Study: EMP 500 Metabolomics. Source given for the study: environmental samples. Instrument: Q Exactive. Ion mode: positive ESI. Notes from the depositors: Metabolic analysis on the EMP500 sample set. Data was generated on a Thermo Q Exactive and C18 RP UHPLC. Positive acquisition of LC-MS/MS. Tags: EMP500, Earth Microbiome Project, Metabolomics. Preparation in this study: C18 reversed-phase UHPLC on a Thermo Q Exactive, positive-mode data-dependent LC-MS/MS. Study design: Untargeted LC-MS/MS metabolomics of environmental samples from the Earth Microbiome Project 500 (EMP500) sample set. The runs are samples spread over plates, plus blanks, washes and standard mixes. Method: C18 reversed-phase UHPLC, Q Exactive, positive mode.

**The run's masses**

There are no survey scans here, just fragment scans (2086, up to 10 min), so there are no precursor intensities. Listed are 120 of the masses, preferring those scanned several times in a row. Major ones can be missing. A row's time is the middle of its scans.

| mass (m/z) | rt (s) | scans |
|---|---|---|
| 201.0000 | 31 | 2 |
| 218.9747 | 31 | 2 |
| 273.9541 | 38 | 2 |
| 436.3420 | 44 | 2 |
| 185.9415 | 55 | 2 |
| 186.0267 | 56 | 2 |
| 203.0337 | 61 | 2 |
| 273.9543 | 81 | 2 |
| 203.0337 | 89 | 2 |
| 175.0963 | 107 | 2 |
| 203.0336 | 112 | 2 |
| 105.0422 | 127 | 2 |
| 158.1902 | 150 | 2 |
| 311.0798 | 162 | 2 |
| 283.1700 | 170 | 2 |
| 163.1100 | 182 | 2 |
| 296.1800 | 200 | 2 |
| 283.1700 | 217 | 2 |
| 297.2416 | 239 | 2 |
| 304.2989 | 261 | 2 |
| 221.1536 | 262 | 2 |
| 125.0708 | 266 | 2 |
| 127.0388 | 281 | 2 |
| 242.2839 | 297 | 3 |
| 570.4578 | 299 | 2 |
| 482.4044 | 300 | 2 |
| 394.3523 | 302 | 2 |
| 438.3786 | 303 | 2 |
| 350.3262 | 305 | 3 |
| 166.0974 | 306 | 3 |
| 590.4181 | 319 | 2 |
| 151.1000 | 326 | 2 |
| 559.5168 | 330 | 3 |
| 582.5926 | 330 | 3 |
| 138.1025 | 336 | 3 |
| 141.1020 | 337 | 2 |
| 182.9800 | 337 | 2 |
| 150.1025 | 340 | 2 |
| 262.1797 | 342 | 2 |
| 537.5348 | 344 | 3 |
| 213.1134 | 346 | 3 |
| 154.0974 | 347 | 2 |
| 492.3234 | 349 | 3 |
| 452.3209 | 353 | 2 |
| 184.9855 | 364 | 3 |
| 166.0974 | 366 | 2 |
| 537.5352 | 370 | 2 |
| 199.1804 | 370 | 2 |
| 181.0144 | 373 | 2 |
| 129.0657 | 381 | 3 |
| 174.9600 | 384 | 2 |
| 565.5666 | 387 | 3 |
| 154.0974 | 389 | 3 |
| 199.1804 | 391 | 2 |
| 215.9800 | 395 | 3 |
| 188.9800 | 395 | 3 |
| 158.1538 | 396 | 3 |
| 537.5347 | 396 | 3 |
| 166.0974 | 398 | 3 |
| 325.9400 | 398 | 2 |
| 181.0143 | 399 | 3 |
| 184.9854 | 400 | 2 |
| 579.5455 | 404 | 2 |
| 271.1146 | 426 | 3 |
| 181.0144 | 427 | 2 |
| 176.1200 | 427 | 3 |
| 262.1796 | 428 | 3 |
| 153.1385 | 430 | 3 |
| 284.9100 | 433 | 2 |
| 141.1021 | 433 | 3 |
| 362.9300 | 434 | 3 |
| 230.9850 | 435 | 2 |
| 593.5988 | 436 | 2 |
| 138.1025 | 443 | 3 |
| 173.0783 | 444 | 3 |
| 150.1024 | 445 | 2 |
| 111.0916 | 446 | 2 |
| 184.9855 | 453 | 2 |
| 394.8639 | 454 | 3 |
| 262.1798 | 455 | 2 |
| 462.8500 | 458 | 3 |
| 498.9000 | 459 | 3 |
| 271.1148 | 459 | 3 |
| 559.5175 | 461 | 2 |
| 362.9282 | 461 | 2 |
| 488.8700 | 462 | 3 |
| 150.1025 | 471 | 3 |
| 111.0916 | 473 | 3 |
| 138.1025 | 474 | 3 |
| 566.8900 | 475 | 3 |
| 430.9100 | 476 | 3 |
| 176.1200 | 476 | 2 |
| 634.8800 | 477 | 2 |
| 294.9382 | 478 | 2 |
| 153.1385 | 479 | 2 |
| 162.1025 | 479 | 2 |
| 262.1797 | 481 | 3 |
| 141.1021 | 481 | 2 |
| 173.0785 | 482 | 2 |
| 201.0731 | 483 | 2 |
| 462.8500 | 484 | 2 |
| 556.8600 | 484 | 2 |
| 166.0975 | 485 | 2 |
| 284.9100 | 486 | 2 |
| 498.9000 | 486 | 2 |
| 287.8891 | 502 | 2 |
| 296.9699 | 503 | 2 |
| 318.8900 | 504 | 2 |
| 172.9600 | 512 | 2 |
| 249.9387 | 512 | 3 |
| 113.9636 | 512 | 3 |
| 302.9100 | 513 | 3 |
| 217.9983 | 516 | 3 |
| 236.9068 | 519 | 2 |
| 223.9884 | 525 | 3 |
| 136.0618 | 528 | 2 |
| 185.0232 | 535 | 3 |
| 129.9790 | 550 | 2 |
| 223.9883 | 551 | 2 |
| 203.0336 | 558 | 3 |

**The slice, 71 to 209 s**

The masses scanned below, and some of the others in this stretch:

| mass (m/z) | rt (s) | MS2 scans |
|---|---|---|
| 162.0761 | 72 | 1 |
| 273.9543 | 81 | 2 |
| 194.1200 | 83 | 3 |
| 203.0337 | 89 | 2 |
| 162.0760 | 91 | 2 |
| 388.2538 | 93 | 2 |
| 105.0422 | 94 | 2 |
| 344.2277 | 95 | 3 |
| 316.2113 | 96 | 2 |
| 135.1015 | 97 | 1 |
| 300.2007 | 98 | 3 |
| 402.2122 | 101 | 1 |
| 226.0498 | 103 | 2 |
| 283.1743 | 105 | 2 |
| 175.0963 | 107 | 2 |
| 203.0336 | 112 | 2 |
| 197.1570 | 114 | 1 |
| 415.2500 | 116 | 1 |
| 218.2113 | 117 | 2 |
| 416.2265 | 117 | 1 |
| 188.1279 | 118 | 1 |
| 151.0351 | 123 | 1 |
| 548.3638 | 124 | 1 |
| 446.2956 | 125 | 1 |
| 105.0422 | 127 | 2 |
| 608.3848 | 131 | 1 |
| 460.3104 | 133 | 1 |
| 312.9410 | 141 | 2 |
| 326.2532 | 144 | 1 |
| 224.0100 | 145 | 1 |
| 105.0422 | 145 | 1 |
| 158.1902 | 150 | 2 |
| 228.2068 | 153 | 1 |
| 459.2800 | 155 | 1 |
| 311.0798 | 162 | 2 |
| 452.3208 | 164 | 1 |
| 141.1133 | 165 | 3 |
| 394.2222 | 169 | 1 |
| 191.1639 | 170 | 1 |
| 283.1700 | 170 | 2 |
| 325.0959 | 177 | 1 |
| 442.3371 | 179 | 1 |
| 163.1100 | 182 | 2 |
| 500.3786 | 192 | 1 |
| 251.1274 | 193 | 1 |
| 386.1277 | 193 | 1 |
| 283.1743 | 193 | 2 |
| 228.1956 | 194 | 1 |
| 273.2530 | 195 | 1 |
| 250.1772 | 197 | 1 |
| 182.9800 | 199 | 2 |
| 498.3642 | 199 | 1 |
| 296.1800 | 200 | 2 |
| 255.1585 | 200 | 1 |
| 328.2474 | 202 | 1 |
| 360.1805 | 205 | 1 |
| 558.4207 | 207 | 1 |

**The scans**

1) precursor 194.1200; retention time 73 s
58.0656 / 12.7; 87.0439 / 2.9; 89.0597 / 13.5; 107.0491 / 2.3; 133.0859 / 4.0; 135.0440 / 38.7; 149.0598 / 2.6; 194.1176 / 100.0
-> Likely formula C11H15NO2 ([M+H]+, ion C11H16NO2+). (p = 0.82).
Structure candidates for C11H15NO2 [M+H]+, most likely first: Butyl 4-aminobenzoate, CCCCOC(=O)c1ccc(N)cc1 (0.20) | pentyl pyridine-4-carboxylate, CCCCCOC(=O)c1ccncc1 (0.04) | something else (0.76)
Fragment ions: 58.0656 = C3H8N+ | 87.0439 = C4H7O2+ | 107.0491 = C7H7O+ | 135.0440 = C8H7O2+ | 149.0598 = C9H9O2+ | 194.1176 = C11H16NO2+ (precursor)

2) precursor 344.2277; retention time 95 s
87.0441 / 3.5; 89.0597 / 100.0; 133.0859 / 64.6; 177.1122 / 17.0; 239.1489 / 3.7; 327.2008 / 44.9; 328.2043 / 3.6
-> heptaethylene glycol, OCCOCCOCCOCCOCCOCCOCCO; C14H30O8, [M+NH4]+. No standard was run. (p = 0.96). Class: Organooxygen compounds.
Structure candidates for C14H30O8 [M+NH4]+, most likely first: heptaethylene glycol, OCCOCCOCCOCCOCCOCCOCCO (0.96) | something else (0.04)
Fragment ions: 89.0597 = C4H9O2+ | 133.0859 = C6H13O3+ | 177.1122 = C8H17O4+ | 327.2008 = C14H31O8+

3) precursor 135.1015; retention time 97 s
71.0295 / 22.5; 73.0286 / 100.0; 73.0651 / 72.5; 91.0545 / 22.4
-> Likely formula C6H14O3 ([M+H]+, ion C6H15O3+). (p = 0.96). Class: Organooxygen compounds.
Structure candidates for C6H14O3 [M+H]+, most likely first: 2-(2-Ethoxyethoxy)ethanol, CCOCCOCCO (0.43) | something else (0.57)
Fragment ions: 73.0286 = C3H5O2+ | 73.0651 = C4H9O+

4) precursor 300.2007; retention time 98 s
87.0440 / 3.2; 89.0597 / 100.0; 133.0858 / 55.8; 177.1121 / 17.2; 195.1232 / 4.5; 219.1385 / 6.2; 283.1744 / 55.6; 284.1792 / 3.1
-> Hexaethylene glycol, OCCOCCOCCOCCOCCOCCO; C12H26O7, [M+NH4]+. No standard was run. (p = 0.95). Class: Organooxygen compounds.
Structure candidates for C12H26O7 [M+NH4]+, most likely first: Hexaethylene glycol, OCCOCCOCCOCCOCCOCCO (0.95) | something else (0.05)
Fragment ions: 89.0597 = C4H9O2+ | 133.0858 = C6H13O3+ | 195.1232 = C8H19O5+ | 283.1744 = C12H27O7+

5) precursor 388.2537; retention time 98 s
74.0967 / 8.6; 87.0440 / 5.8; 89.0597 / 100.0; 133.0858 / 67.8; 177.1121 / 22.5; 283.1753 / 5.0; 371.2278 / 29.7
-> Octaethylene glycol, OCCOCCOCCOCCOCCOCCOCCOCCO; C16H34O9, [M+NH4]+. No standard was run. (p = 0.91).
Structure candidates for C16H34O9 [M+NH4]+, most likely first: Octaethylene glycol, OCCOCCOCCOCCOCCOCCOCCOCCO (0.91) | something else (0.09)
Fragment ions: 87.0440 = C4H7O2+ | 89.0597 = C4H9O2+ | 133.0858 = C6H13O3+ | 177.1121 = C8H17O4+ | 283.1753 = C12H27O7+ | 371.2278 = C16H35O9+

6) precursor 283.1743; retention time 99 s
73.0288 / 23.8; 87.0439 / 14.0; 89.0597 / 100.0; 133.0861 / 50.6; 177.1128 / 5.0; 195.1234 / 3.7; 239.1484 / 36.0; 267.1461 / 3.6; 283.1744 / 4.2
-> Hexaethylene glycol, C12H26O7, [M+H]+, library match (level 2). SMILES O(CCO)CCOCCOCCOCCOCCO. Belongs to Organic oxygen compounds > Organooxygen compounds.
Fragment ions: 87.0439 = C4H7O2+ | 89.0597 = C4H9O2+ | 133.0861 = C6H13O3+ | 177.1128 = C8H17O4+ | 195.1234 = C8H19O5+ | 239.1484 = C10H23O6+ | 283.1744 = C12H27O7+ (precursor)

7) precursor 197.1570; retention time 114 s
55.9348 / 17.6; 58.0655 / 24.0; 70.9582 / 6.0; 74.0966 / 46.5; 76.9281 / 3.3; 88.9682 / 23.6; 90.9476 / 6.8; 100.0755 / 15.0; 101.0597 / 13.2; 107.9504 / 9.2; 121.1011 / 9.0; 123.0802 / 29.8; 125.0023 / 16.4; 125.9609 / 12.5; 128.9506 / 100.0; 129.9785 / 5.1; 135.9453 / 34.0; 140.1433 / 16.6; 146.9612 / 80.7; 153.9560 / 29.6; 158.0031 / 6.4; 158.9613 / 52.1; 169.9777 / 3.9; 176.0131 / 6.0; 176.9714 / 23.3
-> Unassigned.

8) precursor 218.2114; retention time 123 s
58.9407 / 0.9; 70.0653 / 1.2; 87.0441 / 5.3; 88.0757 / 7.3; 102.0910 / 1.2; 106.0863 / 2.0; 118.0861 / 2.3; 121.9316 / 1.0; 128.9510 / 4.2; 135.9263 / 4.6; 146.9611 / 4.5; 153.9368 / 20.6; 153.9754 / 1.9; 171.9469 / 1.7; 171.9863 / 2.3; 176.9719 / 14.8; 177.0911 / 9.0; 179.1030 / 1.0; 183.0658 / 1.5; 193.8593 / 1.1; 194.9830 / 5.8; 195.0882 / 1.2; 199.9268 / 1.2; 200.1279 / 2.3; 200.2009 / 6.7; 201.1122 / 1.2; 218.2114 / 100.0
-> Tentative composition C12H28NO2+.

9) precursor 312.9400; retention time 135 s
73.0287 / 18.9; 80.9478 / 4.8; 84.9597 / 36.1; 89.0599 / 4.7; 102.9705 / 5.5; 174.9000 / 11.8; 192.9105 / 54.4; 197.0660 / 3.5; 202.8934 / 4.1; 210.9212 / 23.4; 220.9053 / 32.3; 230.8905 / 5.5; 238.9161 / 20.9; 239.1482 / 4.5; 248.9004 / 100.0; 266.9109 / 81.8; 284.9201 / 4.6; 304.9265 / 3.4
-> Likely inorganic or metal-containing ion. (p = 0.80)

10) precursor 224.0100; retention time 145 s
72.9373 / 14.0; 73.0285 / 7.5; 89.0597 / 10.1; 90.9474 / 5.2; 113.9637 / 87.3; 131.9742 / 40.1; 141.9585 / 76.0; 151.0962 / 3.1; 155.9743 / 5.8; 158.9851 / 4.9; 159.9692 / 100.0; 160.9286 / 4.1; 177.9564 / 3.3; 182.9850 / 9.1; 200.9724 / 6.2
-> Likely inorganic or metal-containing ion. (p = 0.80)

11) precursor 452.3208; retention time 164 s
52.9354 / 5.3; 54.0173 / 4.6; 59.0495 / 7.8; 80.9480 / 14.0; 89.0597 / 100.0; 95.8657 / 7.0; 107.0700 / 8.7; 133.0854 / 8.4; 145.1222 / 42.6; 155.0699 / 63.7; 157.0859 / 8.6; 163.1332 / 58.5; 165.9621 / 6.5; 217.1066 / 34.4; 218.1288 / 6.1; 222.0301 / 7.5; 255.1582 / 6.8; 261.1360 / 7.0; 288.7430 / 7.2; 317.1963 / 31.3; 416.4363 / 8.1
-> Tentatively Bis[2-(2-butoxyethoxy)ethyl] hexandioate, CCCCOCCOCCOC(=O)CCCCC(=O)OCCOCCOCCCC (C22H42O8, [M+NH4]+). (p = 0.67).
Structure candidates for C22H42O8 [M+NH4]+, most likely first: Bis[2-(2-butoxyethoxy)ethyl] hexandioate, CCCCOCCOCCOC(=O)CCCCC(=O)OCCOCCOCCCC (0.67) | bis[2-(2-butoxyethoxy)ethyl] 2-propylpropanedioate, CCCCOCCOCCOC(=O)C(CCC)C(=O)OCCOCCOCCCC (0.03) | something else (0.30)
Fragment ions: 59.0495 = C3H7O+ | 89.0597 = C4H9O2+ | 107.0700 = C4H11O3+ | 133.0854 = C6H13O3+ | 145.1222 = C8H17O2+ | 155.0699 = C8H11O3+ | 157.0859 = C8H13O3+ | 163.1332 = C8H19O3+ | 217.1066 = C10H17O5+

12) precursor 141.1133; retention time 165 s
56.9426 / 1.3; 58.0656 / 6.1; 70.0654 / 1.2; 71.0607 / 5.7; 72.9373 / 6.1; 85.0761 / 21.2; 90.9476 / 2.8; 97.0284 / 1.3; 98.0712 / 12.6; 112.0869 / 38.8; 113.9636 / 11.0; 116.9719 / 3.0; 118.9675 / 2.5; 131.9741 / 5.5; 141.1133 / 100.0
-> Likely formula C6H12N4 ([M+H]+, ion C6H13N4+). (p = 0.70). Class: Diazinanes.
Fragment ions: 58.0656 = C3H8N+ | 71.0607 = C3H7N2+ | 85.0761 = C4H9N2+ | 98.0712 = C4H8N3+ | 112.0869 = C5H10N3+ | 141.1133 = C6H13N4+ (precursor)

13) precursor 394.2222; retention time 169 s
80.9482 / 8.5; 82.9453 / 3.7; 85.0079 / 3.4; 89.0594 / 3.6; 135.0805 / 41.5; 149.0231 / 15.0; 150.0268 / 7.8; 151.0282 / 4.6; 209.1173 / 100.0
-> Likely Bisphenol A bis(2,3-dihydroxypropyl) ether, CC(C)(c1ccc(OCC(O)CO)cc1)c1ccc(OCC(O)CO)cc1 (C21H28O6, [M+NH4]+). (p = 0.87). Class: Benzene and substituted derivatives.
Structure candidates for C21H28O6 [M+NH4]+, most likely first: Bisphenol A bis(2,3-dihydroxypropyl) ether, CC(C)(c1ccc(OCC(O)CO)cc1)c1ccc(OCC(O)CO)cc1 (0.87) | something else (0.13)
Fragment ions: 135.0805 = C9H11O+ | 149.0231 = C8H5O3+ | 209.1173 = C12H17O3+

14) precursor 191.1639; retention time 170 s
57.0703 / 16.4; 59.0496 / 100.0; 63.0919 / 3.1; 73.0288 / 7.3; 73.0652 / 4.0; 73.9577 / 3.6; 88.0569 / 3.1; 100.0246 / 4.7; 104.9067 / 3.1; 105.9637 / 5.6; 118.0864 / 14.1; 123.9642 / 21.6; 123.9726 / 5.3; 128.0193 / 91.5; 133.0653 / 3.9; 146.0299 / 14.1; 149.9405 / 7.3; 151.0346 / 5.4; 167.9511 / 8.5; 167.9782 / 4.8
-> Likely formula C10H22O3 ([M+H]+, ion C10H23O3+). Some main peaks are unassigned, so the spectrum may be mixed.

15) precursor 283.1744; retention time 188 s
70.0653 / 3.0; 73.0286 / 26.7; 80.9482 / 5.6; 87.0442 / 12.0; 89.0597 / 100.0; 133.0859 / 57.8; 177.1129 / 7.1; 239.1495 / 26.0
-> [M+H]+ of C12H26O7. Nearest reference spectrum Hexaethylene glycol, C(COCCOCCOCCOCCO)OCCO; the fit is partial, so an isomer is as likely.
Fragment ions: 87.0442 = C4H7O2+ | 89.0597 = C4H9O2+ | 133.0859 = C6H13O3+ | 177.1129 = C8H17O4+ | 239.1495 = C10H23O6+

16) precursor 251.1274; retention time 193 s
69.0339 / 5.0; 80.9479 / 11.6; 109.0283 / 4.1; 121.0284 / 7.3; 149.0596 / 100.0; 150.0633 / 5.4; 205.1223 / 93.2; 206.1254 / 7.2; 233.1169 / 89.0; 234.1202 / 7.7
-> Likely formula C14H18O4 ([M+H]+, ion C14H19O4+). (p = 0.99). Class: Organooxygen compounds.
Structure candidates for C14H18O4 [M+H]+, most likely first: 5-(4-ethoxyphenyl)-3-methyl-5-oxopentanoic acid, CCOc1ccc(C(=O)CC(C)CC(=O)O)cc1 (0.22) | 6-(4-ethoxyphenyl)-6-oxohexanoic acid, CCOc1ccc(C(=O)CCCCC(=O)O)cc1 (0.17) | something else (0.61)
Fragment ions: 69.0339 = C4H5O+ | 109.0283 = C6H5O2+ | 121.0284 = C7H5O2+ | 149.0596 = C9H9O2+ | 205.1223 = C13H17O2+ | 233.1169 = C14H17O3+

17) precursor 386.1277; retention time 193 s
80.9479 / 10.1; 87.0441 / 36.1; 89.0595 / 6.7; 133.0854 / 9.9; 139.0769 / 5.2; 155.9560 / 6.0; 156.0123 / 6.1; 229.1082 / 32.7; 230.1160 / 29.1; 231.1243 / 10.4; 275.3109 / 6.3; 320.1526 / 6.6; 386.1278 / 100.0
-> Likely formula C18H19N5O3S ([M+H]+, ion C18H20N5O3S+). (p = 0.93). Class: Benzene and substituted derivatives.
Fragment ions: 87.0441 = C4H7O2+ | 156.0123 = C6H6NO2S+ | 229.1082 = C12H13N4O+ | 230.1160 = C12H14N4O+• | 231.1243 = C12H15N4O+ | 386.1278 = C18H20N5O3S+ (precursor)

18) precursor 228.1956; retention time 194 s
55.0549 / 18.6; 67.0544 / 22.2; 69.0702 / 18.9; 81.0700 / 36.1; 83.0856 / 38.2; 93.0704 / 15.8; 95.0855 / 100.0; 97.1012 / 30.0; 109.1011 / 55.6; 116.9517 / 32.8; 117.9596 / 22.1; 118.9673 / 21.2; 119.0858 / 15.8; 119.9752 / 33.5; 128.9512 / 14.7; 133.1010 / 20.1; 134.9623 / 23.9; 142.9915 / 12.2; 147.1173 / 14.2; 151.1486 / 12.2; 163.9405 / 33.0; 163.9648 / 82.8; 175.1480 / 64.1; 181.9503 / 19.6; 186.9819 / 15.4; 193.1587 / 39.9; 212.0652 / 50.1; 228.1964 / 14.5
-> Composition C13H26NO2+; not identified further. (p = 0.99).
Fragment ions: 55.0549 = C4H7+ | 67.0544 = C5H7+ | 69.0702 = C5H9+ | 81.0700 = C6H9+ | 83.0856 = C6H11+ | 93.0704 = C7H9+ | 95.0855 = C7H11+ | 97.1012 = C7H13+ | 109.1011 = C8H13+ | 119.0858 = C9H11+ | 133.1010 = C10H13+ | 147.1173 = C11H15+ | 151.1486 = C11H19+ | 175.1480 = C13H19+ | 193.1587 = C13H21O+ | 228.1964 = C13H26NO2+ (precursor)

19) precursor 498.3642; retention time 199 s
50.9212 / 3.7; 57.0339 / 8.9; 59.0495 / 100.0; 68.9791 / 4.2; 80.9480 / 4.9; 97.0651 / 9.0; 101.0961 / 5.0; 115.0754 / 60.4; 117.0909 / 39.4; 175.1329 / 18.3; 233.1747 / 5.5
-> Likely formula C24H48O9 ([M+NH4]+, ion C24H52NO9+). (p = 0.88).
Fragment ions: 57.0339 = C3H5O+ | 59.0495 = C3H7O+ | 97.0651 = C6H9O+ | 101.0961 = C6H13O+ | 115.0754 = C6H11O2+ | 117.0909 = C6H13O2+ | 175.1329 = C9H19O3+ | 233.1747 = C12H25O4+

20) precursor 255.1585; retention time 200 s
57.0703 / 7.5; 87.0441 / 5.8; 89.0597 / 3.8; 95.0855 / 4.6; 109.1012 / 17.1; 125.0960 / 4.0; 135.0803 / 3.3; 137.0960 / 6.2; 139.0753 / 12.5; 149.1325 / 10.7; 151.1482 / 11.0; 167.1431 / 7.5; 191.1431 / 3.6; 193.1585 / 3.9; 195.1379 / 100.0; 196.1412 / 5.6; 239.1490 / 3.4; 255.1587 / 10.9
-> Composition C14H23O4+; not identified further. (p = 0.99).
Fragment ions: 57.0703 = C4H9+ | 87.0441 = C4H7O2+ | 95.0855 = C7H11+ | 109.1012 = C8H13+ | 125.0960 = C8H13O+ | 137.0960 = C9H13O+ | 139.0753 = C8H11O2+ | 149.1325 = C11H17+ | 151.1482 = C11H19+ | 167.1431 = C11H19O+ | 195.1379 = C12H19O2+ | 255.1587 = C14H23O4+ (precursor)

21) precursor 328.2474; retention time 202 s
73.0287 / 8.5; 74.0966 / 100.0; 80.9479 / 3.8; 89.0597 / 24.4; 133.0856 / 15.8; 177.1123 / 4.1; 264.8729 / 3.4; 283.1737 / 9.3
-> Composition C18H34NO4+; not identified further. (p = 0.95).
Fragment ions: 73.0287 = C3H5O2+ | 74.0966 = C4H12N+

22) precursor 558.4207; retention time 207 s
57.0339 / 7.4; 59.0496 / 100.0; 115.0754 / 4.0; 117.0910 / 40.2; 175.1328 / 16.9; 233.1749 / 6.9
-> PPG (9), CC(O)COC(C)COC(C)COC(C)COC(C)COC(C)COC(C)COC(C)COC(C)CO; C27H56O10, [M+NH4]+. No standard was run. (p = 0.97). Class: Organooxygen compounds.
Structure candidates for C27H56O10 [M+NH4]+, most likely first: PPG (9), CC(O)COC(C)COC(C)COC(C)COC(C)COC(C)COC(C)COC(C)COC(C)CO (0.97) | something else (0.03)
Fragment ions: 57.0339 = C3H5O+ | 59.0496 = C3H7O+ | 115.0754 = C6H11O2+ | 117.0910 = C6H13O2+ | 175.1328 = C9H19O3+ | 233.1749 = C12H25O4+

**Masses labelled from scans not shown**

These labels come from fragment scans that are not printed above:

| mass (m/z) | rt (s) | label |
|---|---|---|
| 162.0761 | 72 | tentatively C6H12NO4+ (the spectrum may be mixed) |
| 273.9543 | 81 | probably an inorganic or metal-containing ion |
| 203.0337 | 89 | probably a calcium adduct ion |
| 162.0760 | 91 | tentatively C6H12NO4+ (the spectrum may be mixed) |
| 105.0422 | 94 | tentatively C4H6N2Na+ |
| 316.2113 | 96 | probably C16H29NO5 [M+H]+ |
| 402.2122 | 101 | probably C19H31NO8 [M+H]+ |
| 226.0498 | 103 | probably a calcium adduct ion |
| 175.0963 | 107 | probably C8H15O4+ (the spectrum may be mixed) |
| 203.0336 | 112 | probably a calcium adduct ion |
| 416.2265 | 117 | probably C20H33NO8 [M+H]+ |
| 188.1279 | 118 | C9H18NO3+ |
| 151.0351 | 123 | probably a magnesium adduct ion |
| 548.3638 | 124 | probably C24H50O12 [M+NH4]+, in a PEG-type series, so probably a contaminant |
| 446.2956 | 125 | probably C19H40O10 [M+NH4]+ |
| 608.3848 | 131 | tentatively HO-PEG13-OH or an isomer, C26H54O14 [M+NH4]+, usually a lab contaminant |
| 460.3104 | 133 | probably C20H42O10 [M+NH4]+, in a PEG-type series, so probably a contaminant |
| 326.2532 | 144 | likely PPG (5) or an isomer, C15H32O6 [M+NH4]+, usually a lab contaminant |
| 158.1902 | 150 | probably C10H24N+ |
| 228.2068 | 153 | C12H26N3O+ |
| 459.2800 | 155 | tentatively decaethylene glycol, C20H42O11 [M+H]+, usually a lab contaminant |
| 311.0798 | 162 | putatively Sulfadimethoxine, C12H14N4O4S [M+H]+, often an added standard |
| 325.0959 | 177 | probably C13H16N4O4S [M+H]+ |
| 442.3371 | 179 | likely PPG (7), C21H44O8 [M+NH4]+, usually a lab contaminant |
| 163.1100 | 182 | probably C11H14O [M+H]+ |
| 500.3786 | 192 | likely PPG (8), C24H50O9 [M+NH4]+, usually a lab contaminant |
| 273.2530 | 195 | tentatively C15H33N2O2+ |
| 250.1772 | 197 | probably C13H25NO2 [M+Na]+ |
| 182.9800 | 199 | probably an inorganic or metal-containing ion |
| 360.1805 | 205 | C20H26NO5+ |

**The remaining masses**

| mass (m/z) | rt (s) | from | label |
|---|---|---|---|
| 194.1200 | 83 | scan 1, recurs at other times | probably C11H15NO2 [M+H]+ (perhaps background, or a peak's tail) |
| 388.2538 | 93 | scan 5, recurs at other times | Octaethylene glycol, C16H34O9 [M+NH4]+, usually a lab contaminant (perhaps background, or a peak's tail) |
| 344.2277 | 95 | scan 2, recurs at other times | heptaethylene glycol, C14H30O8 [M+NH4]+, usually a lab contaminant (perhaps background, or a peak's tail) |
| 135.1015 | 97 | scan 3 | probably C6H14O3 [M+H]+ |
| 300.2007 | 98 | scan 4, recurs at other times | Hexaethylene glycol, C12H26O7 [M+NH4]+, usually a lab contaminant (perhaps background, or a peak's tail) |
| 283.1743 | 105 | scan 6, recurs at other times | putatively Hexaethylene glycol, C12H26O7 [M+H]+, usually a lab contaminant (perhaps background, or a peak's tail) |
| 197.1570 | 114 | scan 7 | unlabelled |
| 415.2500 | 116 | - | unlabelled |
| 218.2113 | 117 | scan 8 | tentatively C12H28NO2+ |
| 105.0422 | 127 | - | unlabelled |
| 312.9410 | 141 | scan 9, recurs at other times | probably an inorganic or metal-containing ion (perhaps background, or a peak's tail) |
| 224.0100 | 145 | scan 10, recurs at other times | probably an inorganic or metal-containing ion (perhaps background, or a peak's tail) |
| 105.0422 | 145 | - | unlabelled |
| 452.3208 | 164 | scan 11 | tentatively Bis[2-(2-butoxyethoxy)ethyl] hexandioate, C22H42O8 [M+NH4]+, usually a lab contaminant |
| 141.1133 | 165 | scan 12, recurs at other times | probably C6H12N4 [M+H]+ (perhaps background, or a peak's tail) |
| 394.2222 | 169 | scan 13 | likely Bisphenol A bis(2,3-dihydroxypropyl) ether, C21H28O6 [M+NH4]+, usually a lab contaminant |
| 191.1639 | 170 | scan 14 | probably C10H22O3 [M+H]+ (the spectrum may be mixed) |
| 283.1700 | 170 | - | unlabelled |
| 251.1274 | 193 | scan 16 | probably C14H18O4 [M+H]+ |
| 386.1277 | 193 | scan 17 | probably C18H19N5O3S [M+H]+ |
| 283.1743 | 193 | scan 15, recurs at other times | tentatively Hexaethylene glycol or an isomer, C12H26O7 [M+H]+, usually a lab contaminant (perhaps background, or a peak's tail) |
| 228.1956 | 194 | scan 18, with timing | probably [M+H]+ of the molecule that gives 250.1772 (C13H25NO2) |
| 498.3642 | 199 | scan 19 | probably C24H48O9 [M+NH4]+ |
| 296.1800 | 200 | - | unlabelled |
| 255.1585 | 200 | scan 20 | C14H23O4+ |
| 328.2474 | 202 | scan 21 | C18H34NO4+ |
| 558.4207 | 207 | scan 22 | PPG (9), C27H56O10 [M+NH4]+, usually a lab contaminant |

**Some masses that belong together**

- At 197 s, 2 masses probably come from one molecule, C13H25NO2: 250.1772 [M+Na]+ and 228.1956 [M+H]+.